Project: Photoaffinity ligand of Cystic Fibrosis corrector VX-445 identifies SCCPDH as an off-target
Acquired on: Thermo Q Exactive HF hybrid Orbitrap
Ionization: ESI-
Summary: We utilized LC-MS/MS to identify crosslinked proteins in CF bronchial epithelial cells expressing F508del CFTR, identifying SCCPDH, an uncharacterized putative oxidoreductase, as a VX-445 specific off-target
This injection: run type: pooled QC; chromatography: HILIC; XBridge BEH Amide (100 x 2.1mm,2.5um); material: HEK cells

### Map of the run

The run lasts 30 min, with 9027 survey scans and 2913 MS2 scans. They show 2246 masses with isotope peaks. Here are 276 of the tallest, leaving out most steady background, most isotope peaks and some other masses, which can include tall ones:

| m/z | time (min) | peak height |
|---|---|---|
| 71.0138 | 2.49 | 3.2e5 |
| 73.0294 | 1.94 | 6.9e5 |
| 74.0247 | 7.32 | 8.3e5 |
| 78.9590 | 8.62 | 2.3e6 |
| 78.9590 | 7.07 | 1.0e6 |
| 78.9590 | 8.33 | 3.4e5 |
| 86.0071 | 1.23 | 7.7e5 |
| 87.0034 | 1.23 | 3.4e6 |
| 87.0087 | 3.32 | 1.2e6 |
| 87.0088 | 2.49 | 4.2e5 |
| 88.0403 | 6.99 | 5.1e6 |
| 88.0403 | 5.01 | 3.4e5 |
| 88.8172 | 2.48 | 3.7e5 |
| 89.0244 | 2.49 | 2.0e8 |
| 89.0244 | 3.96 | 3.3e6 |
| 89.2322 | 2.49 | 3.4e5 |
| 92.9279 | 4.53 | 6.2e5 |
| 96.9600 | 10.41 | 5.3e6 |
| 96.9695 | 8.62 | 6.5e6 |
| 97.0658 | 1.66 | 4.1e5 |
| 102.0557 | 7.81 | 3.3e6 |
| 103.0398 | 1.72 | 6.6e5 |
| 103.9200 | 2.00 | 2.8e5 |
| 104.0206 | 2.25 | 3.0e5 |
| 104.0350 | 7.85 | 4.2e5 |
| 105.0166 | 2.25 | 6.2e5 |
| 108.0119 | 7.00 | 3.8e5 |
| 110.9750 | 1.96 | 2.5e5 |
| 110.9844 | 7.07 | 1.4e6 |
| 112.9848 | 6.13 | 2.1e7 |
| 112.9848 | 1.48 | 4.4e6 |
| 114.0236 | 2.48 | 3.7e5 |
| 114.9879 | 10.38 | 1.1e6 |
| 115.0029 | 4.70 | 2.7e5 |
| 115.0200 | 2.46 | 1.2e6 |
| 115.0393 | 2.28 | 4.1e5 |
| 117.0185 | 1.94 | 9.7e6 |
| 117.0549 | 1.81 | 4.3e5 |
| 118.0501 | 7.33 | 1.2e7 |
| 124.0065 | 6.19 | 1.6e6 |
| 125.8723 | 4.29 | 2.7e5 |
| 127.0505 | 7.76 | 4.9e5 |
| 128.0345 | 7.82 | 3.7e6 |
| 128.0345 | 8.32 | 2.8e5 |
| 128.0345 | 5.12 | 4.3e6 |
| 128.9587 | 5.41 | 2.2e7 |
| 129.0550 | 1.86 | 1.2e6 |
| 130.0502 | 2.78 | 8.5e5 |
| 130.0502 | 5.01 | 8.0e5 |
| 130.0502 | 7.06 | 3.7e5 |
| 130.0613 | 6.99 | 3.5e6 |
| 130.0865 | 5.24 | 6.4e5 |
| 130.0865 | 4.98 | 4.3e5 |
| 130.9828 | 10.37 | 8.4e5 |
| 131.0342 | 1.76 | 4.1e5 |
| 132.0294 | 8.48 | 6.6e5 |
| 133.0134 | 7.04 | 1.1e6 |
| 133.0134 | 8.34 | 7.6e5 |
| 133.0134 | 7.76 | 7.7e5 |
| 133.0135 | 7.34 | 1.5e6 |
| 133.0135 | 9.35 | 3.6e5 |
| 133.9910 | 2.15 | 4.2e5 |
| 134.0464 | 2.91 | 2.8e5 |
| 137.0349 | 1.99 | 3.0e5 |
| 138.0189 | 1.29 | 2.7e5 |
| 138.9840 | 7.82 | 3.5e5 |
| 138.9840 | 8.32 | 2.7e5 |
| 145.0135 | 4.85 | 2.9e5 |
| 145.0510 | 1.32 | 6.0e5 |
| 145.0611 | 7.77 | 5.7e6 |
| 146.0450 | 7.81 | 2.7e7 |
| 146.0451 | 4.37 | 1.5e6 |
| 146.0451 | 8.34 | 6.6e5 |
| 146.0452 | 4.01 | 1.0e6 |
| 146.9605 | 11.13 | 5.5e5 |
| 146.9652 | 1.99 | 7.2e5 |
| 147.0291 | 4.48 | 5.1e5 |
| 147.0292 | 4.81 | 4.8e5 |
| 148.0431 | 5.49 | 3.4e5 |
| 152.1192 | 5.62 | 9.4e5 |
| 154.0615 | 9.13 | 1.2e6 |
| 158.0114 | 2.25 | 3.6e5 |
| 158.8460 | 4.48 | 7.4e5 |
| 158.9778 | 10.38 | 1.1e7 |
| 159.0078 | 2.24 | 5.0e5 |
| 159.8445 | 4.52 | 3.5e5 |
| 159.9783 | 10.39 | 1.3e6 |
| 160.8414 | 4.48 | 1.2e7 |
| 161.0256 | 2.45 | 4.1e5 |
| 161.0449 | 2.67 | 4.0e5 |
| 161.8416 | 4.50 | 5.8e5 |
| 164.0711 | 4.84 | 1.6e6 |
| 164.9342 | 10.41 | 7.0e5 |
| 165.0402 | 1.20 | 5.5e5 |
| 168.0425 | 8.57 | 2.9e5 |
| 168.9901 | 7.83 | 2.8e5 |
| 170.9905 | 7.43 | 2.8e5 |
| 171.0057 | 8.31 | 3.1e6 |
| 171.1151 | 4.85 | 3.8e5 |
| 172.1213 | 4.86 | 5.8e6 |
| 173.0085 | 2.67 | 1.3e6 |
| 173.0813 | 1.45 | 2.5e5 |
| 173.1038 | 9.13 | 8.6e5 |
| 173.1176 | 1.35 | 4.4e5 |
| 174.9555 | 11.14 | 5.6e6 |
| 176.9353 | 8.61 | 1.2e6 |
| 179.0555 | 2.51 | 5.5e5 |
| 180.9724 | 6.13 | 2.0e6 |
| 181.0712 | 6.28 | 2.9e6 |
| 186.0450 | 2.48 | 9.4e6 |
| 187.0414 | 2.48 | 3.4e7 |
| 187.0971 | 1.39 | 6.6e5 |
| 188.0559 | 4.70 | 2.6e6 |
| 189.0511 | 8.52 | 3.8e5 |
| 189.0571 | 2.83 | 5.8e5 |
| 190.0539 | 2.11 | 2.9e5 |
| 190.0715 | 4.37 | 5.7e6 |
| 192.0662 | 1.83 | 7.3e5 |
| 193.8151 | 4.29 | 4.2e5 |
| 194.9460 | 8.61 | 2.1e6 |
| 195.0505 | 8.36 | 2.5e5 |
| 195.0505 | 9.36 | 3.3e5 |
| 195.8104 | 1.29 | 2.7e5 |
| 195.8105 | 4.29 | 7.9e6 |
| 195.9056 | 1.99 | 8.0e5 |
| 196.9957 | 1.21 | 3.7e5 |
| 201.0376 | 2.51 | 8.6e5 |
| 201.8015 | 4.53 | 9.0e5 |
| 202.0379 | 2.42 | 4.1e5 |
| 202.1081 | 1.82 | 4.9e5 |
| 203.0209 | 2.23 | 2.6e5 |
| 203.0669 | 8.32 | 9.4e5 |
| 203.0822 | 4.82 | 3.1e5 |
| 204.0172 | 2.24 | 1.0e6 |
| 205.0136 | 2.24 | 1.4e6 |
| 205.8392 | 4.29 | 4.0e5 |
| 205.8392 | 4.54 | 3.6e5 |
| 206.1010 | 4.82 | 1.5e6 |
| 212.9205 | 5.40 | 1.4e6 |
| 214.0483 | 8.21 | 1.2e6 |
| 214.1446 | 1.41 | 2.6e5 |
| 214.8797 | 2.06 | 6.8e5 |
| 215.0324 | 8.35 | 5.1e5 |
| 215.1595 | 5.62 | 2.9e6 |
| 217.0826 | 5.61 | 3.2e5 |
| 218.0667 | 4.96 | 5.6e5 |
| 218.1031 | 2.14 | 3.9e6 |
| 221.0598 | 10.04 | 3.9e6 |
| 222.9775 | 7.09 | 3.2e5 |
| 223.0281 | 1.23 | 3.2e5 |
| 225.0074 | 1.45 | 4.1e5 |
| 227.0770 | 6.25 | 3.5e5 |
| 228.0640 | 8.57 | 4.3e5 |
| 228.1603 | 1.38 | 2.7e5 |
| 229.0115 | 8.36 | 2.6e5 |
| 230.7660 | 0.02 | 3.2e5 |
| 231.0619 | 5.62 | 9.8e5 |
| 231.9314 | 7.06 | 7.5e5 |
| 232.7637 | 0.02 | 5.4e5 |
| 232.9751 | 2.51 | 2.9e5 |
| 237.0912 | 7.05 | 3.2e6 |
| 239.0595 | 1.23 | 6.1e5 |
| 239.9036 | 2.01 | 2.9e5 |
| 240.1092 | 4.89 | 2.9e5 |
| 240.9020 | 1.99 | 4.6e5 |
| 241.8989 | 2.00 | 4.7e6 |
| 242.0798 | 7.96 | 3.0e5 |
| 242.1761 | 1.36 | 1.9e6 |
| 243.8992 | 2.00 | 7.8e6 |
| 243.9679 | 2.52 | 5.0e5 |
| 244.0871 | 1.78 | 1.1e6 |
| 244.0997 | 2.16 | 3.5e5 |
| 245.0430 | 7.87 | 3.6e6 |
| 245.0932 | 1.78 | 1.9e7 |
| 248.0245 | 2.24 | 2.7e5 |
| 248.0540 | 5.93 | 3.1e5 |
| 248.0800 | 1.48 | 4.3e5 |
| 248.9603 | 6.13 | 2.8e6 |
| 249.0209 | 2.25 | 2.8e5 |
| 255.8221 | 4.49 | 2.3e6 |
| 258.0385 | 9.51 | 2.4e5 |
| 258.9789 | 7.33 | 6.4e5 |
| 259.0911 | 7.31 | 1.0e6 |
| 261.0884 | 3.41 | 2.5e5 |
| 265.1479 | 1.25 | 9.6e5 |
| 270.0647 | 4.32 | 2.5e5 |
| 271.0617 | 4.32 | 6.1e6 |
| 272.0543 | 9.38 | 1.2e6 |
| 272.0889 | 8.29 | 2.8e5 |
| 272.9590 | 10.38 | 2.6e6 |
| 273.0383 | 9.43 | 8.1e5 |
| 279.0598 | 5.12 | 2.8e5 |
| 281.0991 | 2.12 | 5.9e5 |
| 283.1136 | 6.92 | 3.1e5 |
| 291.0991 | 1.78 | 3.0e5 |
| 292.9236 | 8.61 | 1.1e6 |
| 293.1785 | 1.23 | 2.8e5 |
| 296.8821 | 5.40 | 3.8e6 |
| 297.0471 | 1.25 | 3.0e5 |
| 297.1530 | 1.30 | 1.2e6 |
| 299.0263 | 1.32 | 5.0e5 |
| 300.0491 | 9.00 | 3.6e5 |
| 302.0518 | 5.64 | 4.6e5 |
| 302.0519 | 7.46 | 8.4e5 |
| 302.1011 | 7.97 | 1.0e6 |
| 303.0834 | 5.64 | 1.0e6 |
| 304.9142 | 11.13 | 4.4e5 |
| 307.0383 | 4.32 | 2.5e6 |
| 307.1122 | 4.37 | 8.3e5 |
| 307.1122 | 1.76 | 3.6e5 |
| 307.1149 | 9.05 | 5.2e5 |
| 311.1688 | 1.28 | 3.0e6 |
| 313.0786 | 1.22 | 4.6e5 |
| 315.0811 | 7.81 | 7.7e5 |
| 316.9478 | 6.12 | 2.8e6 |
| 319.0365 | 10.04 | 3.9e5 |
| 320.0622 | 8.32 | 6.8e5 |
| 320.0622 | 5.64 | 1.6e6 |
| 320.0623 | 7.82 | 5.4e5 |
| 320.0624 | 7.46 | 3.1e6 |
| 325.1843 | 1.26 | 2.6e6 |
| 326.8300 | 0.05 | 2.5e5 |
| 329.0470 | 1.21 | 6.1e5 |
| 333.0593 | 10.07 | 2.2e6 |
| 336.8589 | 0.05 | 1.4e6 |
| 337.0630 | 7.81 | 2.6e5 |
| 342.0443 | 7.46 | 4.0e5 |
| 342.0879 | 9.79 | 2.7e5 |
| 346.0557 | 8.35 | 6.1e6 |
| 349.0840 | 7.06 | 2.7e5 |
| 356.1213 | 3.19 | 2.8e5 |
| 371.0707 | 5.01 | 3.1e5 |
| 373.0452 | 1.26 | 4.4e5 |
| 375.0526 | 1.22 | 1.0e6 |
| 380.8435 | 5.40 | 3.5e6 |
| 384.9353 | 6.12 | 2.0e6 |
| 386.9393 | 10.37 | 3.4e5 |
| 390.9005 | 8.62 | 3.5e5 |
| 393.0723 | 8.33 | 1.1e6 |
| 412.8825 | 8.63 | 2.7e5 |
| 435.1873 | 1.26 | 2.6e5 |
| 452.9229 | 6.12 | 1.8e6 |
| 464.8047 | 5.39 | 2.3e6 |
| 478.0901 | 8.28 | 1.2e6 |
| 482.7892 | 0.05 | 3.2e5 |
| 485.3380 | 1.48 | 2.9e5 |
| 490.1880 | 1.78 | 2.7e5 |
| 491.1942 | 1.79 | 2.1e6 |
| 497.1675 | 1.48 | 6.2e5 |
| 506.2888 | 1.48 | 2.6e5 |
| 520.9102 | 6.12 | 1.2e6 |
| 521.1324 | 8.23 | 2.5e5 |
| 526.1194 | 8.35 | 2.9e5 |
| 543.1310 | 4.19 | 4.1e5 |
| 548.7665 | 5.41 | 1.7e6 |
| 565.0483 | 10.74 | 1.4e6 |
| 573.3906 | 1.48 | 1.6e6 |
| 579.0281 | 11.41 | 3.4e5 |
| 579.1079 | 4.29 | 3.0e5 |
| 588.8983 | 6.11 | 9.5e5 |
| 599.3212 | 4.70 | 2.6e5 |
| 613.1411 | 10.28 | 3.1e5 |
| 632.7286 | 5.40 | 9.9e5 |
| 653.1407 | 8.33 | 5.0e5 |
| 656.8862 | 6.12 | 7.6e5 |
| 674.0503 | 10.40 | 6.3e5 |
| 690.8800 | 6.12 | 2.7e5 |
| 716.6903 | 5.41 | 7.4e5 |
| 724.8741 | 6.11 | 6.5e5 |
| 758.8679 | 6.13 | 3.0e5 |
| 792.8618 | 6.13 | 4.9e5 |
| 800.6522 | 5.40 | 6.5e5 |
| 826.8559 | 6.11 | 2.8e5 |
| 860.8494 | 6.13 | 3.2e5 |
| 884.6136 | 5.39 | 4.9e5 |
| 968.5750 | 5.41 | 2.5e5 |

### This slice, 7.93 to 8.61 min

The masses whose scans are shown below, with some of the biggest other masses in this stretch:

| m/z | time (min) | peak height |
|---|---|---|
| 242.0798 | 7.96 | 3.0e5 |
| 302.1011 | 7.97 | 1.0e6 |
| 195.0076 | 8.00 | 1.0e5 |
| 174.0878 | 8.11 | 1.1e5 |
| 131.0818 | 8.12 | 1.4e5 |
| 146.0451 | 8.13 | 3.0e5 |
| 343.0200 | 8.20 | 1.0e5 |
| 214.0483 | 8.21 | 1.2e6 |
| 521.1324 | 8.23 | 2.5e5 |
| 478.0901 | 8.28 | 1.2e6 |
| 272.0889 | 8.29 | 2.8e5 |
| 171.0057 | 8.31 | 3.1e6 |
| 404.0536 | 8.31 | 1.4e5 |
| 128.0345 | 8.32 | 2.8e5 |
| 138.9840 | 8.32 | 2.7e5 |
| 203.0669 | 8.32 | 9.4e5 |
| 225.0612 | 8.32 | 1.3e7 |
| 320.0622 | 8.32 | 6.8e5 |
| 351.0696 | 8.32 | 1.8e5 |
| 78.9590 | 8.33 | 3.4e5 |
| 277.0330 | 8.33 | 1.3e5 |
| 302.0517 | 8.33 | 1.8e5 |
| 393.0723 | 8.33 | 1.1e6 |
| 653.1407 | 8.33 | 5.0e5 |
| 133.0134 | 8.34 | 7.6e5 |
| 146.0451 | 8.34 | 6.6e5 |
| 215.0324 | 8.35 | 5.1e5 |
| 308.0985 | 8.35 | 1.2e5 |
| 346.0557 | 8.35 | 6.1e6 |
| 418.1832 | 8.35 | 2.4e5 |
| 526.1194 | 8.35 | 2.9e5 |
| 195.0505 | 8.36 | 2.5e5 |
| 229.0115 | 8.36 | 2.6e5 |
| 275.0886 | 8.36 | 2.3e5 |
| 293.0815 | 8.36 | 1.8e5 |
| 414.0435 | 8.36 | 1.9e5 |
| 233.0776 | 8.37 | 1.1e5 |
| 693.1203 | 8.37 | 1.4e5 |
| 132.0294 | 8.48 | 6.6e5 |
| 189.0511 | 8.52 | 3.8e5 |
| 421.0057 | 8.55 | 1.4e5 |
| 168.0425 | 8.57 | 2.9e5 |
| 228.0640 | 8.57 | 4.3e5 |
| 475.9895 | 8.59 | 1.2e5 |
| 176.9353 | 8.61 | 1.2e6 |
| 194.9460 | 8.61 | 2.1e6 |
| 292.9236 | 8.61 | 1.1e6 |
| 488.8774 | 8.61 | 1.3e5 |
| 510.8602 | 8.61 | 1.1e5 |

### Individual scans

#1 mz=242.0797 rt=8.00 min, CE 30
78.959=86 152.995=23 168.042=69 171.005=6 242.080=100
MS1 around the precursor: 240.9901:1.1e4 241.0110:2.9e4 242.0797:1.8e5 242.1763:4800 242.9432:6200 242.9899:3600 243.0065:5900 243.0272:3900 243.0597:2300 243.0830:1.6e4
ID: The ion is C7H17NO6P-.
Annotated peaks: 78.959: O3P-; 152.995: C3H6O5P-; 168.042: C4H11NO4P-; 171.005: C3H8O6P-; 242.080: precursor

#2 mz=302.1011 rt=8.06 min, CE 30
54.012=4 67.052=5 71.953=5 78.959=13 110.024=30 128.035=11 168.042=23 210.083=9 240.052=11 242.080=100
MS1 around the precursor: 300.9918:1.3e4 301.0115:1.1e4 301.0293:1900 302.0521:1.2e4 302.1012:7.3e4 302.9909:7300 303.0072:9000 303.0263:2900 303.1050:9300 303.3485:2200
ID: The ion is C9H21NO8P-. Class: Organic phosphoric acids and derivatives.
Structure candidates, most likely first: Glycero-3-phosphocholine, C[N+](C)(C)CCOP(=O)([O-])OCC(O)CO as [M+HCOO]-: 0.28; CN(C)CCOP(=O)(O)OCC(O)CO as [M+CH3COO]-: 0.09; beta-glycerylphosphocholine, C[N+](C)(C)CCOP(=O)([O-])OC(CO)CO as [M+HCOO]-: 0.05; not listed: 0.58
Annotated peaks: 78.959: O3P-; 110.024: C5H4NO2-; 128.035: C5H6NO3-; 168.042: C4H11NO4P-; 242.080: C7H17NO6P-

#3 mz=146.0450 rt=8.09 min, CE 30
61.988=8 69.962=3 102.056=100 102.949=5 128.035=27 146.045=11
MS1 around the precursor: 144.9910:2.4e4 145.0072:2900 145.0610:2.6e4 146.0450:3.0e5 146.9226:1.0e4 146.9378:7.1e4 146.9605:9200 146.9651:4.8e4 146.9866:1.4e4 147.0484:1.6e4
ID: The ion is C5H8NO4-. Class: Carboxylic acids and derivatives.
Annotated peaks: 102.056: C4H8NO2-; 128.035: C5H6NO3-; 146.045: precursor

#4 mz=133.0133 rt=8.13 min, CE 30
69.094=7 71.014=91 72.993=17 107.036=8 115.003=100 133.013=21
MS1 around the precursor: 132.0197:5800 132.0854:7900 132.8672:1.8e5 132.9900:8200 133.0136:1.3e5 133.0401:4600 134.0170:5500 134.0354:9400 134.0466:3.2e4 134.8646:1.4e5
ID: The ion is C4H5O5-.
Annotated peaks: 71.014: C3H3O2-; 72.993: C2HO3-; 115.003: C4H3O4-; 133.013: precursor

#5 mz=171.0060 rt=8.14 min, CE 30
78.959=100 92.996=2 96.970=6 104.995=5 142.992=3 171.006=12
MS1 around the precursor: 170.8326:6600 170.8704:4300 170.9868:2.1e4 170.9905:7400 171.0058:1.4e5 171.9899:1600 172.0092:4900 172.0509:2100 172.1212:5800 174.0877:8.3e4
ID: Ion C3H8O6P-, likely [M-H]- of C3H9O6P; structure open.
Structure candidates for C3H9O6P [M-H]-, most likely first: Glycerol 3-phosphate, O=P(O)(O)OCC(O)CO: 0.32; Glycerol 2-phosphate, O=P(O)(O)OC(CO)CO: 0.13; 1,1-dihydroxypropan-2-yl dihydrogen phosphate, CC(OP(=O)(O)O)C(O)O: 0.03; not listed: 0.52
Annotated peaks: 78.959: O3P-; 96.970: H2O4P-; 171.006: precursor

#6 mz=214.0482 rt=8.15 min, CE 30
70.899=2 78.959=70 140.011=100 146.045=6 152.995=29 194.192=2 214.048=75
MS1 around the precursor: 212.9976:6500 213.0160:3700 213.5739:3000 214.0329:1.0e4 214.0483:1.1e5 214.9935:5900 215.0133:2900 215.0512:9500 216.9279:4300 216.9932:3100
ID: The ion is C5H13NO6P-. Class: Glycerophospholipids.
Annotated peaks: 78.959: O3P-; 140.011: C2H7NO4P-; 152.995: C3H6O5P-; 214.048: precursor

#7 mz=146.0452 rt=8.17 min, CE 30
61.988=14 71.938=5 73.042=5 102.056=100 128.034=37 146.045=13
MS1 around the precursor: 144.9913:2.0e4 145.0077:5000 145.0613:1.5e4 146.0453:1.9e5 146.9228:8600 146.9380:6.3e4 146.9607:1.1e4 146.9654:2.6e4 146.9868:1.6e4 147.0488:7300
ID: The ion is C5H8NO4-. Class: Carboxylic acids and derivatives.
Annotated peaks: 102.056: C4H8NO2-; 128.034: C5H6NO3-; 146.045: precursor

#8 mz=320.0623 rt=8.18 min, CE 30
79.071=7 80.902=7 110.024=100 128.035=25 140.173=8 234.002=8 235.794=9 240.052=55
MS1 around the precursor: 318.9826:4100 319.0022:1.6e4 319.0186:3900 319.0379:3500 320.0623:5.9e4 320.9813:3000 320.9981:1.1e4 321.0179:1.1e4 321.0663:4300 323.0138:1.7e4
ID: Ion C11H14NO10-, likely [M-H]- of C11H15NO10; structure open. Class: Carboxylic acids and derivatives.
Structure candidates for C11H15NO10 [M-H]-, most likely first: O=C(O)CCC(NC(=O)CC(O)(CC(=O)O)C(=O)O)C(=O)O: 0.47; O=C(O)CCC(NC(=O)C(O)(CC(=O)O)CC(=O)O)C(=O)O: 0.30; not listed: 0.23
Annotated peaks: 110.024: C5H4NO2-; 128.035: C5H6NO3-; 240.052: C10H10NO6-

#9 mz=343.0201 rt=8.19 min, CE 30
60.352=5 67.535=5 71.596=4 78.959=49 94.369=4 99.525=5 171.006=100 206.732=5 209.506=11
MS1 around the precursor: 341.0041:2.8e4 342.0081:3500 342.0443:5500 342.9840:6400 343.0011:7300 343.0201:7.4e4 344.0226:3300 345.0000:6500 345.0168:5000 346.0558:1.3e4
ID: Best ion formula, uncertain: C6H17O12P2-.
Annotated peaks: 78.959: O3P-; 171.006: C3H8O6P-

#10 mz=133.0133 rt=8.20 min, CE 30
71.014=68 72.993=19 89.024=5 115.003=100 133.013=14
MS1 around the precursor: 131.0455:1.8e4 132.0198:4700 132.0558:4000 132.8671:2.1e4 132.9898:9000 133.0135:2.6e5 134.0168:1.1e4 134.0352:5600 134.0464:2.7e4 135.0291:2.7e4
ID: The ion is C4H5O5-.
Annotated peaks: 71.014: C3H3O2-; 72.993: C2HO3-; 89.024: C3H5O3-; 115.003: C4H3O4-; 133.013: precursor

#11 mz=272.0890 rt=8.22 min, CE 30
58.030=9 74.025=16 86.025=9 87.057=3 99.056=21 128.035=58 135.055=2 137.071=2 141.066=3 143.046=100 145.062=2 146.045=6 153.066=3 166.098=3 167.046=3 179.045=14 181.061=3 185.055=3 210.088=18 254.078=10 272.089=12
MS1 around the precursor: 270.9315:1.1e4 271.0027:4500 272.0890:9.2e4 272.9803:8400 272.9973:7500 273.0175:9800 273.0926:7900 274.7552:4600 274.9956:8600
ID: The ion is C10H14N3O6-. Class: Carboxylic acids and derivatives.
Annotated peaks: 58.030: C2H4NO-; 74.025: C2H4NO2-; 86.025: C3H4NO2-; 99.056: C4H7N2O-; 128.035: C5H6NO3-; 143.046: C5H7N2O3-; 146.045: C5H8NO4-; 179.045: C8H7N2O3-; 210.088: C9H12N3O3-; 254.078: C10H12N3O5-; 272.089: precursor

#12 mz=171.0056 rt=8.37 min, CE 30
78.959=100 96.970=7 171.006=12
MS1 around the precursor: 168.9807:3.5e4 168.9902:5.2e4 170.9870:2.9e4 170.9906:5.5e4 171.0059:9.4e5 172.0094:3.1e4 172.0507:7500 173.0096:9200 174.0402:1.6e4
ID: Ion C3H8O6P-, likely [M-H]- of C3H9O6P; structure open.
Structure candidates for C3H9O6P [M-H]-, most likely first: Glycerol 3-phosphate, O=P(O)(O)OCC(O)CO: 0.48; Glycerol 2-phosphate, O=P(O)(O)OC(CO)CO: 0.23; not listed: 0.29
Annotated peaks: 78.959: O3P-; 96.970: H2O4P-; 171.006: precursor

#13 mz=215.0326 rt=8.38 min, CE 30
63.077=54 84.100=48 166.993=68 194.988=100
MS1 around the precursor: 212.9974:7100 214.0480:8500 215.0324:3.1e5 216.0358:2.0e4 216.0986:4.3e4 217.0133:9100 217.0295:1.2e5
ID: The ion is C5H12O7P-. This scan alone may not settle the call. Some main peaks are unassigned, so the spectrum may be mixed.

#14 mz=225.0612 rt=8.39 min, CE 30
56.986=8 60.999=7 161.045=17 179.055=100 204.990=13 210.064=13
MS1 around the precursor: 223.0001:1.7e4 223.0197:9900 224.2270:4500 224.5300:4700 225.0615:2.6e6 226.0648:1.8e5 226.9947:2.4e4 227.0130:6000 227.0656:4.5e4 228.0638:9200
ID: The ion is C7H13O8-.
Annotated peaks: 161.045: C6H9O5-; 179.055: C6H11O6-

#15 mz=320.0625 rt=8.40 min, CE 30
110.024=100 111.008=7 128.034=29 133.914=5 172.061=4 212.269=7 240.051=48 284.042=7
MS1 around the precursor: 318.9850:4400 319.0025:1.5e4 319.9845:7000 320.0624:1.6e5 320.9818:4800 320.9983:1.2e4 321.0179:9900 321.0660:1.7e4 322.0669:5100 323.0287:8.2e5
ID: Ion C11H14NO10-, likely [M-H]- of C11H15NO10; structure open. Class: Carboxylic acids and derivatives.
Structure candidates for C11H15NO10 [M-H]-, most likely first: O=C(O)CCC(NC(=O)CC(O)(CC(=O)O)C(=O)O)C(=O)O: 0.47; O=C(O)CCC(NC(=O)C(O)(CC(=O)O)CC(=O)O)C(=O)O: 0.30; not listed: 0.23
Annotated peaks: 110.024: C5H4NO2-; 111.008: C5H3O3-; 128.034: C5H6NO3-; 172.061: C7H10NO4-; 240.051: C10H10NO6-; 284.042: C11H10NO8-

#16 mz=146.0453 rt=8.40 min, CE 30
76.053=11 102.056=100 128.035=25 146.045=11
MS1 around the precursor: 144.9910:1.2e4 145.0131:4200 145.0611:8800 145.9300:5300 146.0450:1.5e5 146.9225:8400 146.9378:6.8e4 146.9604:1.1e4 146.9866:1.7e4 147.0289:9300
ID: The ion is C5H8NO4-.
Annotated peaks: 102.056: C4H8NO2-; 128.035: C5H6NO3-; 146.045: precursor

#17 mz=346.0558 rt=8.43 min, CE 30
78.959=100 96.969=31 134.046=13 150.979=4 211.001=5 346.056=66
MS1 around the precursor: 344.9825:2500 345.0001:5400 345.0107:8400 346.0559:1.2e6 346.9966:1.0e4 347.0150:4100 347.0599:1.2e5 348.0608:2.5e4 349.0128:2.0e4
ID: C10H14N5O7P, seen as [M-H]-. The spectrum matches adenosine 5'-monophosphate, n1(C2OC(COP(=O)(O)O)C(O)C2O)cnc2c(N)ncnc21 (MSI level 2). Ambiguous: 3'-AMP (Nc1ncnc2c1ncn2C1OC(CO)C(OP(=O)(O)O)C1O) fits too.
Annotated peaks: 78.959: O3P-; 96.969: H2O4P-; 150.979: C3H4O5P-; 346.056: precursor

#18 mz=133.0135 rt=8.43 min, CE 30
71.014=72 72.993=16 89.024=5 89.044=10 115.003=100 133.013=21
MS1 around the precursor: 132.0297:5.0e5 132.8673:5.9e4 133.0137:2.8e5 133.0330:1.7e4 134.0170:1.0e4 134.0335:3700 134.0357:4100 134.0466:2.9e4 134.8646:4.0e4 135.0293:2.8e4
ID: The ion is C4H5O5-.
Annotated peaks: 71.014: C3H3O2-; 72.993: C2HO3-; 89.024: C3H5O3-; 115.003: C4H3O4-; 133.013: precursor

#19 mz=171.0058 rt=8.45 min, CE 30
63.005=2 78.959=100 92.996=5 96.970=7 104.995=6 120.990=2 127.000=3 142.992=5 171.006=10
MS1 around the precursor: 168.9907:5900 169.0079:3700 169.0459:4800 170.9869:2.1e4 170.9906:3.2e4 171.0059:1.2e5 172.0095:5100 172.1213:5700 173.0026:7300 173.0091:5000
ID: Ion C3H8O6P-, likely [M-H]- of C3H9O6P; structure open.
Structure candidates for C3H9O6P [M-H]-, most likely first: Glycerol 3-phosphate, O=P(O)(O)OCC(O)CO: 0.46; Glycerol 2-phosphate, O=P(O)(O)OC(CO)CO: 0.13; 1,1-dihydroxypropan-2-yl dihydrogen phosphate, CC(OP(=O)(O)O)C(O)O: 0.05; not listed: 0.36
Annotated peaks: 78.959: O3P-; 96.970: H2O4P-; 171.006: precursor

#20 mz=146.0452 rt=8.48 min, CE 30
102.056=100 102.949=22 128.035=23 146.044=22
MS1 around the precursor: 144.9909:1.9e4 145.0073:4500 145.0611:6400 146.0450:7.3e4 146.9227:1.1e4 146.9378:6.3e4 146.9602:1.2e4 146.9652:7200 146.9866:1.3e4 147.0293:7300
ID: The ion is C5H8NO4-. Class: Carboxylic acids and derivatives.
Annotated peaks: 102.056: C4H8NO2-; 128.035: C5H6NO3-; 146.044: precursor

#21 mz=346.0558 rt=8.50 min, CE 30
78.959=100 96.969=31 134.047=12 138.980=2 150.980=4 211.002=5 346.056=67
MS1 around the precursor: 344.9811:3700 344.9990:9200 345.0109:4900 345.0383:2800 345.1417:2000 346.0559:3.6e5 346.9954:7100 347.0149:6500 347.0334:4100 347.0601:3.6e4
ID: C10H14N5O7P, seen as [M-H]-. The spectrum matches adenosine 5'-monophosphate, Nc1ncnc2c1ncn2C1OC(COP(=O)(O)O)C(O)C1O (MSI level 2). Could also be 3'-AMP (Nc1ncnc2c1ncn2C1OC(CO)C(OP(=O)(O)O)C1O).
Annotated peaks: 78.959: O3P-; 96.969: H2O4P-; 138.980: C2H4O5P-; 346.056: precursor

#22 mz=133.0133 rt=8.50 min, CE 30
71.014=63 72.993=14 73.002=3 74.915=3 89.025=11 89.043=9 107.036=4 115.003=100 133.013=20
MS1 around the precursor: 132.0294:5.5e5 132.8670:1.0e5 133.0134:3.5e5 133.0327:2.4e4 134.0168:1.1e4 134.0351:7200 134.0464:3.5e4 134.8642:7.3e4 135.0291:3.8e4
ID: The ion is C4H5O5-. Class: Hydroxy acids and derivatives.
Annotated peaks: 71.014: C3H3O2-; 72.993: C2HO3-; 89.025: C3H5O3-; 115.003: C4H3O4-; 133.013: precursor

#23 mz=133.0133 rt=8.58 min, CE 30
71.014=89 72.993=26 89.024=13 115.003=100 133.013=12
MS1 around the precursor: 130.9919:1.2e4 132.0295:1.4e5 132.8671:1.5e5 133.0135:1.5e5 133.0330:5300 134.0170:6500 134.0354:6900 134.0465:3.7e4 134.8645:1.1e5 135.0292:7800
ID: The ion is C4H5O5-.
Annotated peaks: 71.014: C3H3O2-; 72.993: C2HO3-; 89.024: C3H5O3-; 115.003: C4H3O4-; 133.013: precursor

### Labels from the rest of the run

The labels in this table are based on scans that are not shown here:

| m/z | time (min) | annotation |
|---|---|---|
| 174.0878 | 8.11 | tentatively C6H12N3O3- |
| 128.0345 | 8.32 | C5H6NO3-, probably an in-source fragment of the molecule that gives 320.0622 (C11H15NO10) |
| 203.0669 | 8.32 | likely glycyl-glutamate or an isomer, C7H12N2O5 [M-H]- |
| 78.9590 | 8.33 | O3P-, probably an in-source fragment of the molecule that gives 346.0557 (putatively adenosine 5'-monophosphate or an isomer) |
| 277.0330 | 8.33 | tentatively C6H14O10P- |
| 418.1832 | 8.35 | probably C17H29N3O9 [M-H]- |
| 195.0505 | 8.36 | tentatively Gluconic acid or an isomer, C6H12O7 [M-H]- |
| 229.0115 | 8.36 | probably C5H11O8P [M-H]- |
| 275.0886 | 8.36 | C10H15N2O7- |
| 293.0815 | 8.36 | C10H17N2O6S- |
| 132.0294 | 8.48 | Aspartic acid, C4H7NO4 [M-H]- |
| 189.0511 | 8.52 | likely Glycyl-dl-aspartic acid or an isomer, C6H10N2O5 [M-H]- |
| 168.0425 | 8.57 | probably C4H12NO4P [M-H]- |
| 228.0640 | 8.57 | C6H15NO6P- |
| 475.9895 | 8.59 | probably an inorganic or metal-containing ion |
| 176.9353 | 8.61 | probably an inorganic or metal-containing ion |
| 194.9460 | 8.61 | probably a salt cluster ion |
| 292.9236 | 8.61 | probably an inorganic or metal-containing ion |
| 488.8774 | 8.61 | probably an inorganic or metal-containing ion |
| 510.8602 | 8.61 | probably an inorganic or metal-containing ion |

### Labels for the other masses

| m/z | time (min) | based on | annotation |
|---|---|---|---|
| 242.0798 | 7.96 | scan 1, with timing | C7H17NO6P-, probably an in-source fragment of the molecule that gives 302.1011 (C9H21NO8P-) |
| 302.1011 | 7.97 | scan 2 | C9H21NO8P- |
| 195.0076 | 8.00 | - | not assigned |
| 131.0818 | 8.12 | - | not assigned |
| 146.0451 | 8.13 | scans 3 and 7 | C5H8NO4- |
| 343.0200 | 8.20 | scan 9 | tentatively C6H17O12P2- |
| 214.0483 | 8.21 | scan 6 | C5H13NO6P- |
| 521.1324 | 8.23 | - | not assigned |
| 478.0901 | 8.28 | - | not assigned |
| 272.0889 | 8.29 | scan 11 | C10H14N3O6- |
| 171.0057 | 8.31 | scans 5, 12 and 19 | probably C3H9O6P [M-H]- |
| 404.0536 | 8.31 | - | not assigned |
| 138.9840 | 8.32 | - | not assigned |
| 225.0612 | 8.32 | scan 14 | C7H13O8- |
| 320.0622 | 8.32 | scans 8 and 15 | probably C11H15NO10 [M-H]- |
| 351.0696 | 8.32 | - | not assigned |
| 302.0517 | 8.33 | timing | probably [M-H-H2O]- of the molecule that gives 320.0622 (C11H15NO10) |
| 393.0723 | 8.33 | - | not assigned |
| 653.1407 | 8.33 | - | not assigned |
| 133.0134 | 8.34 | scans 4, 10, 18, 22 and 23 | C4H5O5- |
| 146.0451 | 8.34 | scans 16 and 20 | C5H8NO4- |
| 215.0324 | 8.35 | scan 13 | probably C5H12O7P- (the spectrum may be mixed) |
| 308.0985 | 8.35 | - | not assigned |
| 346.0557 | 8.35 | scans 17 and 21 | putatively adenosine 5'-monophosphate or an isomer, C10H14N5O7P [M-H]- |
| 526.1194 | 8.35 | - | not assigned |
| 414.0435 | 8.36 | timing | probably [M-H+HCOONa]- of the molecule that gives 346.0557 (putatively adenosine 5'-monophosphate or an isomer) |
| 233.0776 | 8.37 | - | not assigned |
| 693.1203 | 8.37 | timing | probably [2M-H]- of the molecule that gives 346.0557 (putatively adenosine 5'-monophosphate or an isomer) |
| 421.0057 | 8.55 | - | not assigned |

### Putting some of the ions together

- At 8.32 min, 3 masses probably come from one molecule, C11H15NO10: 320.0622 [M-H]-, 302.0517 [M-H-H2O]- and 128.0345 fragment.
- At 8.35 min, 4 masses probably come from one molecule, putatively adenosine 5'-monophosphate or an isomer (C10H14N5O7P): 346.0557 [M-H]-, 414.0435 [M-H+HCOONa]-, 693.1203 [2M-H]- and 78.9590 fragment.